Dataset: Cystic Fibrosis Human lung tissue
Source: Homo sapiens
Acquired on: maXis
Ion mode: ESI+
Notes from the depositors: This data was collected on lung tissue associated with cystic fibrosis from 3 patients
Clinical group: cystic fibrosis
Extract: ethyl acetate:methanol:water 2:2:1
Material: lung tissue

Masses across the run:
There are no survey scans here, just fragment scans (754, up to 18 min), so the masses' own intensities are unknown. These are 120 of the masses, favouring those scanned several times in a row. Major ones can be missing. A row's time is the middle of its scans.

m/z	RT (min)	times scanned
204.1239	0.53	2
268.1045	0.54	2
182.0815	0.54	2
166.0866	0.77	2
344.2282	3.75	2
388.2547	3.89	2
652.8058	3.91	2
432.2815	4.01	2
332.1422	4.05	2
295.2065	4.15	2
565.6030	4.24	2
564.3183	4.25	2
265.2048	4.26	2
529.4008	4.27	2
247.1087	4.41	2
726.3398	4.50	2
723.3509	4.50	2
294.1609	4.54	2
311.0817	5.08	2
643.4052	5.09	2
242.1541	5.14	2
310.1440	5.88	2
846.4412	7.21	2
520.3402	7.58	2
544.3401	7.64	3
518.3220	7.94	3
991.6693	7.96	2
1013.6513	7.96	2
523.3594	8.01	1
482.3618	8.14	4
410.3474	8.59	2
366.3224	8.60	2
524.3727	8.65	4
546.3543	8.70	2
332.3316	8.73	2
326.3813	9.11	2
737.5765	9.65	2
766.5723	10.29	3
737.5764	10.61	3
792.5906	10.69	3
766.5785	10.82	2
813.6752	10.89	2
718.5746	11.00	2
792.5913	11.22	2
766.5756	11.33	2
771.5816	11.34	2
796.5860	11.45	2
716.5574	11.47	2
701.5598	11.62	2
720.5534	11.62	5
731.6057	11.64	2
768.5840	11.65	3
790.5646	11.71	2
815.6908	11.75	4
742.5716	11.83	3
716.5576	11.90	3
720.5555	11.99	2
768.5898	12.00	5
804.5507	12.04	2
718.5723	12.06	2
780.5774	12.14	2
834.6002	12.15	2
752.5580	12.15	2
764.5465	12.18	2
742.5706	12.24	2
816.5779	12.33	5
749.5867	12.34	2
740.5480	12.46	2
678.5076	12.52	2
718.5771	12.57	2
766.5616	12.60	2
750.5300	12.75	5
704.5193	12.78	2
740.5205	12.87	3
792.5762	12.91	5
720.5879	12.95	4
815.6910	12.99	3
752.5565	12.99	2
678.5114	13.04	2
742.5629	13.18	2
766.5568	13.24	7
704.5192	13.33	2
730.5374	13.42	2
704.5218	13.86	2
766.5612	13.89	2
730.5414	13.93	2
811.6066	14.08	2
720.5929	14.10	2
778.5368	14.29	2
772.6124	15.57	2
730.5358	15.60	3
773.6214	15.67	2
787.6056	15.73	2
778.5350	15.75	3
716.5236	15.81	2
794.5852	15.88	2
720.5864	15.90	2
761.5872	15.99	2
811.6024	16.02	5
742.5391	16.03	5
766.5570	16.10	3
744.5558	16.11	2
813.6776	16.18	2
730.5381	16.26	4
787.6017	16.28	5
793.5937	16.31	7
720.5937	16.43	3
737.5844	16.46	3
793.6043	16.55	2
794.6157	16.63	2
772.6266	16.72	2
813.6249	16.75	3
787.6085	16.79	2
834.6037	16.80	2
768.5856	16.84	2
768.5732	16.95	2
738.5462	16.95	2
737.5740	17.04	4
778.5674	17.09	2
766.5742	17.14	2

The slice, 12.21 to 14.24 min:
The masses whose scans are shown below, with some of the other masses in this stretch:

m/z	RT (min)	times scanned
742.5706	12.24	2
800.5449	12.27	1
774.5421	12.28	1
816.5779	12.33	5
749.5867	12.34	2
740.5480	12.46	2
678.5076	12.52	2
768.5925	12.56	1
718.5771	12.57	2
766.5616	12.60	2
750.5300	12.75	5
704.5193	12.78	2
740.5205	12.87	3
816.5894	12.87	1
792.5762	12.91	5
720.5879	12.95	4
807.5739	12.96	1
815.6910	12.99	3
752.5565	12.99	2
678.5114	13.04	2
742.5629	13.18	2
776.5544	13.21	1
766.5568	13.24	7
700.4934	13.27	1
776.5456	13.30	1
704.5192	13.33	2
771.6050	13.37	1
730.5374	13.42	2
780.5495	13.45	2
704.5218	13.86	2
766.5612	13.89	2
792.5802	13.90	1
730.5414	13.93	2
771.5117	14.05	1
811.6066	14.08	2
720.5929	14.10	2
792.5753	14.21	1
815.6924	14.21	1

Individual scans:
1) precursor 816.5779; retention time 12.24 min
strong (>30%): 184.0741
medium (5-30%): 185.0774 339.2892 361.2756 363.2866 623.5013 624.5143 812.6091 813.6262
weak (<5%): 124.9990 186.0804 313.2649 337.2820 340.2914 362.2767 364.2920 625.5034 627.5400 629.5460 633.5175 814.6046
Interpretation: Probably PC 36:3;O2, C44H82NO10P, as [M+H]+. This scan alone may not settle the call. (p = 0.74).
Annotated peaks: 625.5034: C37H69O7+; 363.2866: C23H39O3+; 361.2756: C23H37O3+; 339.2892: C21H39O3+

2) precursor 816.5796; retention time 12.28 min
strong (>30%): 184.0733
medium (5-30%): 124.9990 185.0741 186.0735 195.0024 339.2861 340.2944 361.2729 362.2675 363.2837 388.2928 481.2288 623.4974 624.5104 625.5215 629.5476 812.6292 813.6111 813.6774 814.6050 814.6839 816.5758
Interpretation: Probably PC 36:3;O2, C44H82NO10P, as [M+H]+. This scan alone may not settle the call. (p = 0.76).
Annotated peaks: 816.5758: C44H83NO10P+ precursor; 362.2675: C22H36NO3+; 361.2729: C23H37O3+; 339.2861: C21H39O3+

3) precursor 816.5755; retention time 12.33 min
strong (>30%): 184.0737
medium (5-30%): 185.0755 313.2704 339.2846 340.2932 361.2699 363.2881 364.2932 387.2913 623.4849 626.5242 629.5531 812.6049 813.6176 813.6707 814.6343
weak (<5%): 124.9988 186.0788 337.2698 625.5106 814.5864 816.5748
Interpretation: Probably PC 36:3;O2, C44H82NO10P, as [M+H]+. This scan alone may not settle the call. (p = 0.77).
Annotated peaks: 816.5748: C44H83NO10P+ precursor; 629.5531: C41H73O4+; 626.5242: C37H73NO4P+; 387.2913: C25H39O3+; 363.2881: C23H39O3+

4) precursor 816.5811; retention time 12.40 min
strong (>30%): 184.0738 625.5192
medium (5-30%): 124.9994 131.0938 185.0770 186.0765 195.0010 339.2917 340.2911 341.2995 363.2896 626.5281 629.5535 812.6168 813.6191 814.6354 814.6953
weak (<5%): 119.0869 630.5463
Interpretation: Probably PC 36:3;O2, C44H82NO10P, as [M+H]+. (p = 0.80).
Annotated peaks: 630.5463: C40H72NO4+; 629.5535: C41H73O4+; 626.5281: C37H73NO4P+; 363.2896: C23H39O3+; 119.0869: C9H11+

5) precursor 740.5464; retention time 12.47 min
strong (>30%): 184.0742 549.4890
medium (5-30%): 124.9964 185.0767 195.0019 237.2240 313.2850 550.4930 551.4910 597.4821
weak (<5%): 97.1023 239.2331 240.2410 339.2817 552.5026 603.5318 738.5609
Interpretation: Tentative composition C38H79NO10P+. This ion alone may not settle the call. (p = 0.68).
Annotated peaks: 597.4821: C32H70O7P+; 549.4890: C35H65O4+; 97.1023: C7H13+

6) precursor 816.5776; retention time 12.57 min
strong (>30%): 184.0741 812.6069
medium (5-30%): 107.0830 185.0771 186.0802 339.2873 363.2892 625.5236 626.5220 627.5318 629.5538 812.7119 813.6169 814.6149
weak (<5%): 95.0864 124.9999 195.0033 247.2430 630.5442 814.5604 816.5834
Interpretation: Probably PC 36:3;O2, C44H82NO10P, as [M+H]+. This scan alone may not settle the call. (p = 0.74).
Annotated peaks: 816.5834: C44H83NO10P+ precursor; 630.5442: C40H72NO4+; 629.5538: C41H73O4+; 626.5220: C37H73NO4P+; 625.5236: C41H69O4+; 363.2892: C23H39O3+; 339.2873: C21H39O3+

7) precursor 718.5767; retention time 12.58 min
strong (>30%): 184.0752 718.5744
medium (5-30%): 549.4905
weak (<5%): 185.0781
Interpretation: Probably PC O-32:1, C40H80NO7P, as [M+H]+. (p = 0.82).
Annotated peaks: 718.5744: C40H81NO7P+ precursor; 549.4905: C35H65O4+

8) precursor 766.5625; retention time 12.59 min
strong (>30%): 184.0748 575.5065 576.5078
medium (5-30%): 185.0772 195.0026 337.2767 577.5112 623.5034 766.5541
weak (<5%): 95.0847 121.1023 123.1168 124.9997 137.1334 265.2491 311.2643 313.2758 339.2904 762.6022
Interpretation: Ion formula C40H81NO10P+; adduct and structure open. (p = 0.90). Likely class: Glycerophospholipids. This scan alone may not settle the call.
Annotated peaks: 766.5541: C40H81NO10P+ precursor; 576.5078: C33H71NO4P+; 575.5065: C37H67O4+; 313.2758: C19H37O3+

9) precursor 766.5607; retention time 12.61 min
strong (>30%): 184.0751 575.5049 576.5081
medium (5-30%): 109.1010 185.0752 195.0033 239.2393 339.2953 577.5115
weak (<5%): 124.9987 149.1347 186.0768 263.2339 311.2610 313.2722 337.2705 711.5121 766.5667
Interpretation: Ion formula C40H81NO10P+; adduct and structure open. (p = 0.92). Likely class: Glycerophospholipids. This scan alone may not settle the call.
Annotated peaks: 766.5667: C40H81NO10P+ precursor; 575.5049: C37H67O4+; 337.2705: C21H37O3+; 239.2393: C16H31O+; 109.1010: C8H13+

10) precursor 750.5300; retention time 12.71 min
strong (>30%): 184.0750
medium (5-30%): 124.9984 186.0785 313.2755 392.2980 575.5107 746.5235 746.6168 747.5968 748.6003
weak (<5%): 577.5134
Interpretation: Tentative composition C39H77NO10P+. (p = 0.77).
Annotated peaks: 313.2755: C19H37O3+
Chance of each structure for C39H77NO10P [M]+: CCCCCCCCCCCCCC(=O)OC1C(COP(=O)(O)OCC[N+](C)(C)C)OC(OC)C1OC(=O)CCCCCCCCCCCCC (9%); none of these (91%)

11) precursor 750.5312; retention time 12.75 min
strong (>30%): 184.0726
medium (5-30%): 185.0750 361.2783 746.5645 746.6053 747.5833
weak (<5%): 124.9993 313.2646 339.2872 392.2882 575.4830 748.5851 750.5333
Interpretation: Ion C39H77NO10P+, likely [M+H]+ of C39H76NO10P; structure open. (p = 0.81). Likely class: Glycerophospholipids.
Annotated peaks: 750.5333: C39H77NO10P+ precursor; 339.2872: C21H39O3+

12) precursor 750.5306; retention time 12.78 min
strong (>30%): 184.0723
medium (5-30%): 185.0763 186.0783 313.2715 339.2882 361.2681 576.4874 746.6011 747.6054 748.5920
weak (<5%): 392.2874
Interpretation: Ion C39H77NO10P+, likely [M+H]+ of C39H76NO10P; structure open. (p = 0.79).
Annotated peaks: 339.2882: C21H39O3+; 313.2715: C19H37O3+

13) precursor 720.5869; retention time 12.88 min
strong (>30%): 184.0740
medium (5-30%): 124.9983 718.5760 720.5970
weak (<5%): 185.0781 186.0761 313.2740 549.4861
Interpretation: Probably PC O-32:0, C40H82NO7P, as [M+H]+. This scan alone may not settle the call. (p = 0.70).
Annotated peaks: 720.5970: C40H83NO7P+ precursor; 313.2740: C19H37O3+

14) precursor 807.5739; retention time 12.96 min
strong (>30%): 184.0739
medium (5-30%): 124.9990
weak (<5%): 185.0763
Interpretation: Probably PC 38:6, C46H80NO8P, as [M+H]+. What was isolated is the M+1 isotope of that ion. (p = 0.86)

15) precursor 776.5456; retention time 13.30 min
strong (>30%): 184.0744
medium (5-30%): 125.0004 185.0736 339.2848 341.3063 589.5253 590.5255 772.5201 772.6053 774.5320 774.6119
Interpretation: Tentative composition C41H79NO10P+.
Annotated peaks: 590.5255: C34H73NO4P+; 341.3063: C21H41O3+

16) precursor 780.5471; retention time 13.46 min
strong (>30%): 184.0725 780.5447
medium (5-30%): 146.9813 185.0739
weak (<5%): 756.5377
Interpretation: A weak lead: PC 36:5, C44H78NO8P, [M+H]+. This scan alone may not settle the call. (p = 0.52)

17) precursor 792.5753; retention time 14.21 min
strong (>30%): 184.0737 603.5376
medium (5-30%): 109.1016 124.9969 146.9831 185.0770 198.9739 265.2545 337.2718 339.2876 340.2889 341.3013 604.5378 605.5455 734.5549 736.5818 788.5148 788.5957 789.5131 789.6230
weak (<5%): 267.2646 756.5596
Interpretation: Ion formula C42H83NO10P+; adduct and structure open. (p = 0.92).
Annotated peaks: 736.5818: C40H83NO8P+ (loss of C2O2); 604.5378: C35H75NO4P+; 603.5376: C39H71O4+; 339.2876: C21H39O3+; 337.2718: C21H37O3+; 265.2545: C18H33O+; 146.9831: C4H4O4P+; 109.1016: C8H13+

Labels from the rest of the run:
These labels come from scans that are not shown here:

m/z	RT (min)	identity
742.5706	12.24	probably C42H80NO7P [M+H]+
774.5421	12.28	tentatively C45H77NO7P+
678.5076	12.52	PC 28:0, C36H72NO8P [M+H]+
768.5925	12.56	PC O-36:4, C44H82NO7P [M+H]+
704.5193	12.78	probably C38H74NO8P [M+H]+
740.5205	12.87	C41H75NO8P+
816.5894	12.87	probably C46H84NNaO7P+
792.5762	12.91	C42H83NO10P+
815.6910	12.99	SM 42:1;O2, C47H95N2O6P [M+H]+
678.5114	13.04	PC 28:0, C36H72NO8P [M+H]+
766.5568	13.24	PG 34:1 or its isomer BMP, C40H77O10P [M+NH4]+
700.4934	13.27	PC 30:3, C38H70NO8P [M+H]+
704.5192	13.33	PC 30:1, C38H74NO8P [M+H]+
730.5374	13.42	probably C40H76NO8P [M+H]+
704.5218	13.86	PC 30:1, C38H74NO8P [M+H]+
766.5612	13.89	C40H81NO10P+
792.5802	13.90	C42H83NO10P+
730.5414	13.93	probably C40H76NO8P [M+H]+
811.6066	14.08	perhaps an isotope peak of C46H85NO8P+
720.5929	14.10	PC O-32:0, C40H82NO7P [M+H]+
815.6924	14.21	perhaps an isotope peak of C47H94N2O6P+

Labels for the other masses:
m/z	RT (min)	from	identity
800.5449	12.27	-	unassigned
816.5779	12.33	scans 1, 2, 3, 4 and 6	likely PC 36:3;O2, C44H82NO10P [M+H]+
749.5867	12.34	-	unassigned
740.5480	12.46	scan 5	tentatively C38H79NO10P+
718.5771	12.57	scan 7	likely PC O-32:1, C40H80NO7P [M+H]+
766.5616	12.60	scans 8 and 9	probably C40H81NO10P+
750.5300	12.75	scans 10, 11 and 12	probably C39H76NO10P [M+H]+
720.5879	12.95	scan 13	likely PC O-32:0, C40H82NO7P [M+H]+
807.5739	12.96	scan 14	perhaps an isotope peak of C46H81NO8P+
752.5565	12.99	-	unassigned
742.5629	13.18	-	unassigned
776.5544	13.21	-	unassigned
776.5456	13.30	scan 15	tentatively C41H79NO10P+
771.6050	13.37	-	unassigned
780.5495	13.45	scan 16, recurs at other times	tentatively PC 36:5, C44H78NO8P [M+H]+ (perhaps background, or a peak's tail)
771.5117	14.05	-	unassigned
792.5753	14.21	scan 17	C42H83NO10P+